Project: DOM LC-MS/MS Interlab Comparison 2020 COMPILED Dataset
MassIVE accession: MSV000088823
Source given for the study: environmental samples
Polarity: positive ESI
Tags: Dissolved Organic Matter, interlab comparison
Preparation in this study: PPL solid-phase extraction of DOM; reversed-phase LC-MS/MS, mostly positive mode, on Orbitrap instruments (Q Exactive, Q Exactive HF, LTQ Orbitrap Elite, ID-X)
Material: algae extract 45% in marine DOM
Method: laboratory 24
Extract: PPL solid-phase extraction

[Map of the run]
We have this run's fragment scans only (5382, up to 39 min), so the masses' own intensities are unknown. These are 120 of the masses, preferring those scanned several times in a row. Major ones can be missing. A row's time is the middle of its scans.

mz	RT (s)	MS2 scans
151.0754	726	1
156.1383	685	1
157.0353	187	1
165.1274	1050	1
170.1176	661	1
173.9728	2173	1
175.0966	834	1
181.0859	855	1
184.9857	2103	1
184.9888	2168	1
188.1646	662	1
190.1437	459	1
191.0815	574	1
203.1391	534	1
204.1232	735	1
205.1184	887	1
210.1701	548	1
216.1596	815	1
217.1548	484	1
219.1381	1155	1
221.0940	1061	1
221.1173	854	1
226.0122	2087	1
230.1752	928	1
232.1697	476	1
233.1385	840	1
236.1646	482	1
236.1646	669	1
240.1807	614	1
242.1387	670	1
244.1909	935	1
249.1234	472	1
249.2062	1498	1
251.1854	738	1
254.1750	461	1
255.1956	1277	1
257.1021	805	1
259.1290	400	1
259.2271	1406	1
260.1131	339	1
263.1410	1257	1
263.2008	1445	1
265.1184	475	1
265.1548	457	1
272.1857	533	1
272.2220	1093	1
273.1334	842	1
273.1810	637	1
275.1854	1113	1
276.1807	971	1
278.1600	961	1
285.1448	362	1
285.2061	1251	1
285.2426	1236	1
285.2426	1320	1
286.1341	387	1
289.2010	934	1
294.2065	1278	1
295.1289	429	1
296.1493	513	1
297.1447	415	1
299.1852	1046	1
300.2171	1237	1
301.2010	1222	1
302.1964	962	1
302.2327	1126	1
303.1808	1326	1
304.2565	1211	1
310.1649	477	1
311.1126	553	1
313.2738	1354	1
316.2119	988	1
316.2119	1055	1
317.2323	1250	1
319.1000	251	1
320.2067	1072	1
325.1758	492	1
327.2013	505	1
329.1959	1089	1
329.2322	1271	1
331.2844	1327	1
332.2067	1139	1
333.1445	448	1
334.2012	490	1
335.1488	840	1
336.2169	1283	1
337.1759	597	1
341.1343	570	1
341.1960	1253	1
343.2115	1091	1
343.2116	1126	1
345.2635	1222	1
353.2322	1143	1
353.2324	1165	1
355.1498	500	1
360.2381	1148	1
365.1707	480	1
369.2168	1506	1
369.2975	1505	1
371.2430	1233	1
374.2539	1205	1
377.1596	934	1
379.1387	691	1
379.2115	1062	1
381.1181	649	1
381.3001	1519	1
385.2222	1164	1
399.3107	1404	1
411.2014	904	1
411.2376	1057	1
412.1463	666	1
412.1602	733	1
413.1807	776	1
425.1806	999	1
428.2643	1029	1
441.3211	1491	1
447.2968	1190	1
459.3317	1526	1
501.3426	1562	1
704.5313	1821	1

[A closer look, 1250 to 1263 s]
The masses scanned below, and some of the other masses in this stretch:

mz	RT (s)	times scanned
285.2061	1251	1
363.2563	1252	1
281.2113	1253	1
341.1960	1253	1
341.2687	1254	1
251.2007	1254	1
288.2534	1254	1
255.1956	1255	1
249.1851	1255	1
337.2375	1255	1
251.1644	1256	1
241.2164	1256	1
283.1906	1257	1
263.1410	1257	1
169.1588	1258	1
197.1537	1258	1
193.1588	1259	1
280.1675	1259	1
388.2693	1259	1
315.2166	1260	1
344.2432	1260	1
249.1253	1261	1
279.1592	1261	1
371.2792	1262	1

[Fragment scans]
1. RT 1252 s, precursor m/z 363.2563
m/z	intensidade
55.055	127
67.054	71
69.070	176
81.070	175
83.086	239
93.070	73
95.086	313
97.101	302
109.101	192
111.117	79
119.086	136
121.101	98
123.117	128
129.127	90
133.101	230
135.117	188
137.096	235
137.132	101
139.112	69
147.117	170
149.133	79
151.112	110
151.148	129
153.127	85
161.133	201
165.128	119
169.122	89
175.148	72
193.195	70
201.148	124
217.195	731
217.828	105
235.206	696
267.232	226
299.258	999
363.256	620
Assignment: Low-mass fragments fit 161.133 C12H17+, 153.127 C10H17O+, 151.148 C11H19+, 151.112 C10H15O+, 149.133 C11H17+, 147.117 C11H15+, 139.112 C9H15O+, 137.132 C10H17+, 137.096 C9H13O+, 135.117 C10H15+, 133.101 C10H13+, 129.127 C8H17O+, 123.117 C9H15+, 121.101 C9H13+, 119.086 C9H11+, 111.117 C8H15+, 109.101 C8H13+, 97.101 C7H13+, 95.086 C7H11+, 93.070 C7H9+, 83.086 C6H11+, 81.070 C6H9+, 69.070 C5H9+, 67.054 C5H7+, 55.055 C4H7+. Ranked ion formulas (unconfirmed): C19H39O4S+ 0.48.

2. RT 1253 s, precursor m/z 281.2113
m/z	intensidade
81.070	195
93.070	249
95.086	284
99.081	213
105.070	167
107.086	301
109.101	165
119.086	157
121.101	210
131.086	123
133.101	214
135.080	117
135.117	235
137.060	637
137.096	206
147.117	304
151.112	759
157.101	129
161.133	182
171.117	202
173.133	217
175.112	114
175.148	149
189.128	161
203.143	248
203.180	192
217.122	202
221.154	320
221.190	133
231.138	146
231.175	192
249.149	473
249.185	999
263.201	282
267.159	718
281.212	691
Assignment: The ion is C17H29O3+.
Peak formulas, by exact mass:
81.070 C6H9+
93.070 C7H9+
95.086 C7H11+
99.081 C6H11O+
105.070 C8H9+
107.086 C8H11+
109.101 C8H13+
119.086 C9H11+
121.101 C9H13+
131.086 C10H11+
133.101 C10H13+
135.080 C9H11O+
135.117 C10H15+
137.060 C8H9O2+
137.096 C9H13O+
147.117 C11H15+
151.112 C10H15O+
161.133 C12H17+
175.148 C13H19+
203.143 C14H19O+
203.180 C15H23+
221.154 C14H21O2+
221.190 C15H25O+
231.175 C16H23O+
249.185 C16H25O2+
263.201 C17H27O2+
281.212 precursor

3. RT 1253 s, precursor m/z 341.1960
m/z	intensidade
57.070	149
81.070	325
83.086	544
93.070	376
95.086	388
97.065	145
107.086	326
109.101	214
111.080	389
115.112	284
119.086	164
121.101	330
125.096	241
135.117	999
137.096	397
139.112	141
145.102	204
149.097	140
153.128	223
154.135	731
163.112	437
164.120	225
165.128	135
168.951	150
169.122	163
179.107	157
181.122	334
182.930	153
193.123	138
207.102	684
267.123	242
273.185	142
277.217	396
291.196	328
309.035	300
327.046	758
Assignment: Ion formula probably C18H29O6+.
Peak formulas, by exact mass:
57.070 C4H9+
81.070 C6H9+
83.086 C6H11+
93.070 C7H9+
95.086 C7H11+
97.065 C6H9O+
107.086 C8H11+
109.101 C8H13+
111.080 C7H11O+
115.112 C7H15O+
119.086 C9H11+
121.101 C9H13+
125.096 C8H13O+
135.117 C10H15+
137.096 C9H13O+
139.112 C9H15O+
145.102 C11H13+
149.097 C10H13O+
153.128 C10H17O+
163.112 C11H15O+
164.120 C11H16O+•
165.128 C11H17O+
169.122 C10H17O2+
179.107 C11H15O2+
181.122 C11H17O2+
193.123 C12H17O2+
207.102 C12H15O3+
267.123 C14H19O5+

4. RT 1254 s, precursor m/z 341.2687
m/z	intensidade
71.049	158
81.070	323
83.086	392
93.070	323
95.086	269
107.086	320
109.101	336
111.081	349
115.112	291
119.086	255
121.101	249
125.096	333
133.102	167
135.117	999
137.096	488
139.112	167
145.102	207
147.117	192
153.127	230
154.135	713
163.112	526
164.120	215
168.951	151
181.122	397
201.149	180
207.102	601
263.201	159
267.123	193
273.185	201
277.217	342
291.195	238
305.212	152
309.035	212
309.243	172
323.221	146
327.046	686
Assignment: C20H37O4+; most likely C20H36O4 as [M+H]+. No structure assigned.
Peak formulas, by exact mass:
71.049 C4H7O+
81.070 C6H9+
83.086 C6H11+
93.070 C7H9+
95.086 C7H11+
107.086 C8H11+
109.101 C8H13+
111.081 C7H11O+
115.112 C7H15O+
119.086 C9H11+
121.101 C9H13+
125.096 C8H13O+
133.102 C10H13+
135.117 C10H15+
137.096 C9H13O+
139.112 C9H15O+
145.102 C11H13+
147.117 C11H15+
153.127 C10H17O+
163.112 C11H15O+
164.120 C11H16O+•
181.122 C11H17O2+
201.149 C11H21O3+
263.201 C17H27O2+
277.217 C18H29O2+
309.243 C19H33O3+

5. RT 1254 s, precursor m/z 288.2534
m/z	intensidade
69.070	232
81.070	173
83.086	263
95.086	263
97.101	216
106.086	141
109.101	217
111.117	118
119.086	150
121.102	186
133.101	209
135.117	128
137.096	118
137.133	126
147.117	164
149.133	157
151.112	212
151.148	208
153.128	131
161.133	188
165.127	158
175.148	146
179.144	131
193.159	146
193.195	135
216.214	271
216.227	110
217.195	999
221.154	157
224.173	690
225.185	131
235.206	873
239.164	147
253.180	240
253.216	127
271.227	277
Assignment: C16H34NO3+; most likely C16H30O3 as [M+NH4]+. No structure assigned.
Peak formulas, by exact mass:
69.070 C5H9+
81.070 C6H9+
83.086 C6H11+
95.086 C7H11+
97.101 C7H13+
109.101 C8H13+
111.117 C8H15+
119.086 C9H11+
121.102 C9H13+
133.101 C10H13+
135.117 C10H15+
137.096 C9H13O+
137.133 C10H17+
147.117 C11H15+
149.133 C11H17+
151.112 C10H15O+
151.148 C11H19+
153.128 C10H17O+
175.148 C13H19+
193.159 C13H21O+
193.195 C14H25+
217.195 C16H25+
225.185 C14H25O2+
235.206 C16H27O+
253.216 C16H29O2+
271.227 C16H31O3+

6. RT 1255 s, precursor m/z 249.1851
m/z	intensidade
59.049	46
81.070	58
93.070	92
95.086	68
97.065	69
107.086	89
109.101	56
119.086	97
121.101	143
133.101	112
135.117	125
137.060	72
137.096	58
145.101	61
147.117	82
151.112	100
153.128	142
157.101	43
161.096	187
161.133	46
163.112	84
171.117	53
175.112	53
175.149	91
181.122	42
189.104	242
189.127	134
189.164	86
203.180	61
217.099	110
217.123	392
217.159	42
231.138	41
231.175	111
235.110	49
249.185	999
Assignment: The ion is C16H25O2+.
Peak formulas, by exact mass:
59.049 C3H7O+
81.070 C6H9+
93.070 C7H9+
95.086 C7H11+
97.065 C6H9O+
107.086 C8H11+
109.101 C8H13+
119.086 C9H11+
121.101 C9H13+
133.101 C10H13+
135.117 C10H15+
137.060 C8H9O2+
137.096 C9H13O+
145.101 C11H13+
147.117 C11H15+
151.112 C10H15O+
153.128 C10H17O+
161.096 C11H13O+
161.133 C12H17+
163.112 C11H15O+
171.117 C13H15+
175.112 C12H15O+
175.149 C13H19+
181.122 C11H17O2+
189.127 C13H17O+
189.164 C14H21+
203.180 C15H23+
217.159 C15H21O+
231.175 C16H23O+
249.185 precursor

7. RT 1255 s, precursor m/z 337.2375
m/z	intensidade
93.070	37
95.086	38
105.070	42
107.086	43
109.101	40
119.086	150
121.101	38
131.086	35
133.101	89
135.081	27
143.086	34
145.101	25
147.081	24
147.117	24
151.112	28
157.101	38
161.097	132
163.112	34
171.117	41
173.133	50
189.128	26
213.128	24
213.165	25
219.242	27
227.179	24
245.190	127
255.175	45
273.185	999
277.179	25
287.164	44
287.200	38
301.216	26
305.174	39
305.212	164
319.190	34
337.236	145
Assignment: The ion is C20H33O4+.
Peak formulas, by exact mass:
105.070 C8H9+
107.086 C8H11+
119.086 C9H11+
133.101 C10H13+
161.097 C11H13O+
171.117 C13H15+
173.133 C13H17+
245.190 C17H25O+
255.175 C18H23O+
273.185 C18H25O2+
305.212 C19H29O3+
337.236 precursor

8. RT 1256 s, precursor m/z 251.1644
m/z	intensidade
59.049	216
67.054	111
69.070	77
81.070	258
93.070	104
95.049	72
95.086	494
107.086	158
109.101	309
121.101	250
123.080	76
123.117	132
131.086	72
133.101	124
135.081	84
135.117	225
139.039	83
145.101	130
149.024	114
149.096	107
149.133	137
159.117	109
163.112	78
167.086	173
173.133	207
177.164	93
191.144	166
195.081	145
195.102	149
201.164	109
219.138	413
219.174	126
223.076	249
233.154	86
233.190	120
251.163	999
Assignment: The ion is C15H23O3+.
Peak formulas, by exact mass:
59.049 C3H7O+
67.054 C5H7+
69.070 C5H9+
81.070 C6H9+
93.070 C7H9+
95.049 C6H7O+
95.086 C7H11+
107.086 C8H11+
109.101 C8H13+
121.101 C9H13+
123.080 C8H11O+
123.117 C9H15+
131.086 C10H11+
133.101 C10H13+
135.081 C9H11O+
135.117 C10H15+
139.039 C7H7O3+
145.101 C11H13+
149.096 C10H13O+
149.133 C11H17+
159.117 C12H15+
163.112 C11H15O+
167.086 C13H11+
173.133 C13H17+
177.164 C13H21+
191.144 C13H19O+
195.102 C11H15O3+
219.138 C14H19O2+
233.154 C15H21O2+
251.163 precursor

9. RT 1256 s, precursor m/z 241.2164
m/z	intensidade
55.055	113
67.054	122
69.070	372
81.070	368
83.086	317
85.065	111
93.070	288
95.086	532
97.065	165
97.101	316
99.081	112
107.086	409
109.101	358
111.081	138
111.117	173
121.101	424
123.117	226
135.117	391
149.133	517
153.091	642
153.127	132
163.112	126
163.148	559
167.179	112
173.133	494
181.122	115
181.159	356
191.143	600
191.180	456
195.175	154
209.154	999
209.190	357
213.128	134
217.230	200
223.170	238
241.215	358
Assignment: The ion is C15H29O2+.
Peak formulas, by exact mass:
55.055 C4H7+
67.054 C5H7+
69.070 C5H9+
81.070 C6H9+
83.086 C6H11+
85.065 C5H9O+
93.070 C7H9+
95.086 C7H11+
97.065 C6H9O+
97.101 C7H13+
99.081 C6H11O+
107.086 C8H11+
109.101 C8H13+
111.081 C7H11O+
111.117 C8H15+
121.101 C9H13+
123.117 C9H15+
153.127 C10H17O+
163.148 C12H19+
167.179 C12H23+
181.159 C12H21O+
191.180 C14H23+
195.175 C13H23O+
209.190 C14H25O+
241.215 precursor

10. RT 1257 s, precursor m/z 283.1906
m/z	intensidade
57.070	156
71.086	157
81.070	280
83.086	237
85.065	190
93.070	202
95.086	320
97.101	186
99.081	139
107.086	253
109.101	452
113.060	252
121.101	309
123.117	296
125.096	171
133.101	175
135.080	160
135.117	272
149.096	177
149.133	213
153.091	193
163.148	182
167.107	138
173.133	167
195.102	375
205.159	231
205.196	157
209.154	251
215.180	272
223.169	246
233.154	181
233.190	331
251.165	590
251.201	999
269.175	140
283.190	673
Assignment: The ion is C16H27O4+.
Peak formulas, by exact mass:
57.070 C4H9+
71.086 C5H11+
81.070 C6H9+
83.086 C6H11+
85.065 C5H9O+
93.070 C7H9+
95.086 C7H11+
97.101 C7H13+
99.081 C6H11O+
107.086 C8H11+
109.101 C8H13+
113.060 C6H9O2+
121.101 C9H13+
123.117 C9H15+
125.096 C8H13O+
133.101 C10H13+
135.080 C9H11O+
135.117 C10H15+
149.096 C10H13O+
149.133 C11H17+
153.091 C9H13O2+
163.148 C12H19+
167.107 C10H15O2+
173.133 C13H17+
195.102 C11H15O3+
205.159 C14H21O+
205.196 C15H25+
209.154 C13H21O2+
223.169 C14H23O2+
233.154 C15H21O2+
251.165 C15H23O3+
269.175 C15H25O4+
283.190 precursor

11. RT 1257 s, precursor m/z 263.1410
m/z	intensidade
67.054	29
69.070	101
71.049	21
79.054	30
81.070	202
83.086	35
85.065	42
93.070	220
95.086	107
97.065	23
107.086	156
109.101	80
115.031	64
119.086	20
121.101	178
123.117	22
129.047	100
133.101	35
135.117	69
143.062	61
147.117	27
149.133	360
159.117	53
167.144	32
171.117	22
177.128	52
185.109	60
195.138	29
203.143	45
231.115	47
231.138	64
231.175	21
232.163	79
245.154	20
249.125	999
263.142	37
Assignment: Ion formula probably C14H24KO2+. This ion alone may not settle the call.
Peak formulas, by exact mass:
69.070 C5H9+
81.070 C6H9+
85.065 C5H9O+
93.070 C7H9+
95.086 C7H11+
107.086 C8H11+
109.101 C8H13+
121.101 C9H13+
135.117 C10H15+
149.133 C11H17+
159.117 C12H15+
177.128 C12H17O+
231.115 C13H20KO+
249.125 C13H22KO2+
263.142 precursor

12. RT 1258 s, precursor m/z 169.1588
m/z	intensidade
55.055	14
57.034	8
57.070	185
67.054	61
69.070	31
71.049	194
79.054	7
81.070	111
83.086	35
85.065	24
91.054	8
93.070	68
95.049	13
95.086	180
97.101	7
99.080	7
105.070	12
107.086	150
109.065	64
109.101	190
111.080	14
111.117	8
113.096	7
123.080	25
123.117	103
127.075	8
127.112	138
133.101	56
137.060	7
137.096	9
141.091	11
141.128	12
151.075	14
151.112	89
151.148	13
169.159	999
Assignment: The ion is C11H21O+. Possibly formed in the source.
Peak formulas, by exact mass:
55.055 C4H7+
57.070 C4H9+
67.054 C5H7+
69.070 C5H9+
71.049 C4H7O+
81.070 C6H9+
83.086 C6H11+
85.065 C5H9O+
95.086 C7H11+
107.086 C8H11+
109.101 C8H13+
111.080 C7H11O+
111.117 C8H15+
123.117 C9H15+
127.112 C8H15O+
141.128 C9H17O+
151.148 C11H19+
169.159 precursor

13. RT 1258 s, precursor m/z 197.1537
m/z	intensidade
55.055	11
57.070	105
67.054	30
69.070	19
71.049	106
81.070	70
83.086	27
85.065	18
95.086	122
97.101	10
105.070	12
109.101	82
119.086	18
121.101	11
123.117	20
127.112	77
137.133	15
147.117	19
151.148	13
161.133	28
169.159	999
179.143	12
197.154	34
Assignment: The ion is C12H21O2+. Possibly formed in the source.
Peak formulas, by exact mass:
57.070 C4H9+
71.049 C4H7O+
81.070 C6H9+
95.086 C7H11+
109.101 C8H13+
127.112 C8H15O+
169.159 C11H21O+
197.154 precursor

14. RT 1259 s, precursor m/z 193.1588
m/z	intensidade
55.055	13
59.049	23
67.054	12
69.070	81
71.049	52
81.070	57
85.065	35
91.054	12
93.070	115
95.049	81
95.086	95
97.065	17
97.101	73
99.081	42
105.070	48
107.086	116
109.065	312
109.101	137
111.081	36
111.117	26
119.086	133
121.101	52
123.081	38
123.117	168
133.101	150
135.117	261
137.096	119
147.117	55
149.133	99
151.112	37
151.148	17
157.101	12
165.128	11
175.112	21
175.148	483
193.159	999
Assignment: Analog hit: 12-Hydroxy lauric acid | O=C(O)CCCCCCCCCCCO | [M+H-2H2O]+ | delta +12.0000 | +C. That gives C13H21O+. The link is tentative.
Peak formulas, by exact mass:
55.055 C4H7+
59.049 C3H7O+
67.054 C5H7+
69.070 C5H9+
71.049 C4H7O+
81.070 C6H9+
85.065 C5H9O+
91.054 C7H7+
93.070 C7H9+
95.049 C6H7O+
95.086 C7H11+
97.065 C6H9O+
97.101 C7H13+
99.081 C6H11O+
105.070 C8H9+
107.086 C8H11+
109.065 C7H9O+
109.101 C8H13+
111.081 C7H11O+
111.117 C8H15+
119.086 C9H11+
121.101 C9H13+
123.081 C8H11O+
123.117 C9H15+
133.101 C10H13+
135.117 C10H15+
137.096 C9H13O+
147.117 C11H15+
149.133 C11H17+
151.112 C10H15O+
151.148 C11H19+
175.148 C13H19+
193.159 precursor

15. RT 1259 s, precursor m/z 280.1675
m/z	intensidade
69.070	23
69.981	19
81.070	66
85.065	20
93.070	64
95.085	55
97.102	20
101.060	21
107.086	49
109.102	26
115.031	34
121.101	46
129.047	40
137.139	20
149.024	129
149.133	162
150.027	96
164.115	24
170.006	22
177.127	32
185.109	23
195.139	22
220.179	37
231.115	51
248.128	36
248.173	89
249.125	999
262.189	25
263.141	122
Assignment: Mass differences fit NH3 to 263.141, CH5N to 249.125. Low-mass fragments fit 149.133 C11H17+, 95.085 C7H11+, 93.070 C7H9+, 81.070 C6H9+.

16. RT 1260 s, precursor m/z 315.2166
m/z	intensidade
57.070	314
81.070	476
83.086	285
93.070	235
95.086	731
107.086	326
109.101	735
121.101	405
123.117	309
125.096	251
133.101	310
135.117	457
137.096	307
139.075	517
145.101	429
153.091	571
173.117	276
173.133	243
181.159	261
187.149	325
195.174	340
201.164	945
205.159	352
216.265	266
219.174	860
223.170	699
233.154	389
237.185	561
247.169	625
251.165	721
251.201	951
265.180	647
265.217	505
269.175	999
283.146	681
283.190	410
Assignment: C17H31O5+; most likely C17H30O5 as [M+H]+. No structure assigned.
Peak formulas, by exact mass:
57.070 C4H9+
81.070 C6H9+
83.086 C6H11+
93.070 C7H9+
95.086 C7H11+
107.086 C8H11+
109.101 C8H13+
121.101 C9H13+
123.117 C9H15+
125.096 C8H13O+
133.101 C10H13+
135.117 C10H15+
137.096 C9H13O+
139.075 C8H11O2+
145.101 C11H13+
153.091 C9H13O2+
173.117 C9H17O3+
173.133 C13H17+
181.159 C12H21O+
187.149 C14H19+
195.174 C13H23O+
201.164 C15H21+
205.159 C14H21O+
219.174 C15H23O+
223.170 C14H23O2+
233.154 C15H21O2+
237.185 C15H25O2+
247.169 C16H23O2+
251.165 C15H23O3+
251.201 C16H27O2+
265.180 C16H25O3+
269.175 C15H25O4+
283.190 C16H27O4+

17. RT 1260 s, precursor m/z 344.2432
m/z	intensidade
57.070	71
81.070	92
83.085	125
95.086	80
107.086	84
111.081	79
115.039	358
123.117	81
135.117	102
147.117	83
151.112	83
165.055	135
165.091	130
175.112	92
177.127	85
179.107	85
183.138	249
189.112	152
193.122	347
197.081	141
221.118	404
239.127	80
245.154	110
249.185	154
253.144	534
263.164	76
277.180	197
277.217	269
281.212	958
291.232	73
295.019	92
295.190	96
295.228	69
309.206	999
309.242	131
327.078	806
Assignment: C18H34NO5+; most likely C18H30O5 as [M+NH4]+. No structure assigned.
Peak formulas, by exact mass:
57.070 C4H9+
81.070 C6H9+
83.085 C6H11+
95.086 C7H11+
107.086 C8H11+
111.081 C7H11O+
115.039 C5H7O3+
123.117 C9H15+
135.117 C10H15+
147.117 C11H15+
151.112 C10H15O+
165.055 C9H9O3+
165.091 C10H13O2+
175.112 C12H15O+
177.127 C12H17O+
179.107 C11H15O2+
183.138 C11H19O2+
189.112 C9H17O4+
245.154 C16H21O2+
249.185 C16H25O2+
263.164 C16H23O3+
277.180 C17H25O3+
281.212 C17H29O3+
295.190 C17H27O4+
309.206 C18H29O4+

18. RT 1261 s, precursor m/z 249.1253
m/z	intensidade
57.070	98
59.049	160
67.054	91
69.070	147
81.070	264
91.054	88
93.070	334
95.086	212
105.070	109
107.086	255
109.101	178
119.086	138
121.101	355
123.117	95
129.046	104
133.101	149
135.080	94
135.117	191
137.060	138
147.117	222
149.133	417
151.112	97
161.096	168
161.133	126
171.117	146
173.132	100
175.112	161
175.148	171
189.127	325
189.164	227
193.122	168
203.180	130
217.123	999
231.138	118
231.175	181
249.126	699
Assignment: The ion is C13H22KO2+. This ion alone may not settle the call.
Peak formulas, by exact mass:
57.070 C4H9+
59.049 C3H7O+
67.054 C5H7+
69.070 C5H9+
81.070 C6H9+
91.054 C7H7+
93.070 C7H9+
95.086 C7H11+
105.070 C8H9+
107.086 C8H11+
109.101 C8H13+
119.086 C9H11+
121.101 C9H13+
123.117 C9H15+
133.101 C10H13+
135.080 C9H11O+
135.117 C10H15+
147.117 C11H15+
149.133 C11H17+
151.112 C10H15O+
161.133 C12H17+
173.132 C13H17+
175.148 C13H19+
249.126 precursor

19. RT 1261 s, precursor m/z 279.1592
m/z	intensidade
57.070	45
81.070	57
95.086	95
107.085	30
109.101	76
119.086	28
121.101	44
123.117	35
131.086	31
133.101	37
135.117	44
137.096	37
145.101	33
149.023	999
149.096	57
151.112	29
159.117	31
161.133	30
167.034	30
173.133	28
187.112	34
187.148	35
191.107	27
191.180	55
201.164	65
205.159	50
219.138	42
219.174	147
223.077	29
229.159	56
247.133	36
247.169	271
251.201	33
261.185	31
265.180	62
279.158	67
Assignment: C16H23O4+; most likely C16H22O4 as [M+H]+. No structure assigned.
Peak formulas, by exact mass:
57.070 C4H9+
81.070 C6H9+
95.086 C7H11+
109.101 C8H13+
121.101 C9H13+
135.117 C10H15+
149.023 C8H5O3+
149.096 C10H13O+
191.180 C14H23+
201.164 C15H21+
205.159 C14H21O+
219.138 C14H19O2+
279.158 precursor

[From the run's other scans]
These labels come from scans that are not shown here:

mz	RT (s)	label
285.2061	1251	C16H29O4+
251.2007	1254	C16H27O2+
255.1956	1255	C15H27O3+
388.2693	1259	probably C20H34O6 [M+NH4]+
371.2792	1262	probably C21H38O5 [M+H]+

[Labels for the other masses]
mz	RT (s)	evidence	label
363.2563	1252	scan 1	unknown
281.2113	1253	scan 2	C17H29O3+
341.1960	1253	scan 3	tentatively C18H29O6+
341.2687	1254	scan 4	probably C20H36O4 [M+H]+
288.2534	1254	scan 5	probably C16H30O3 [M+NH4]+
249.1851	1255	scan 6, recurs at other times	C16H25O2+ (perhaps background, or a peak's tail)
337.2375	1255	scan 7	C20H33O4+
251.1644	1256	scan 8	C15H23O3+
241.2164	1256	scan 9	C15H29O2+
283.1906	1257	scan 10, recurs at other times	C16H27O4+ (perhaps background, or a peak's tail)
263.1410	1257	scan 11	tentatively C14H24KO2+
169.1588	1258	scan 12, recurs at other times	C11H21O+ (perhaps background, or a peak's tail)
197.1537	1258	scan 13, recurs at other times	C12H21O2+ (perhaps background, or a peak's tail)
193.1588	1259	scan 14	C13H21O+
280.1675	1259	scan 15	unknown
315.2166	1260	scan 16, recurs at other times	probably C17H30O5 [M+H]+ (perhaps background, or a peak's tail)
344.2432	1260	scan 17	probably C18H30O5 [M+NH4]+
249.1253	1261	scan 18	probably C13H22KO2+
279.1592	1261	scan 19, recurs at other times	probably C16H22O4 [M+H]+ (perhaps background, or a peak's tail)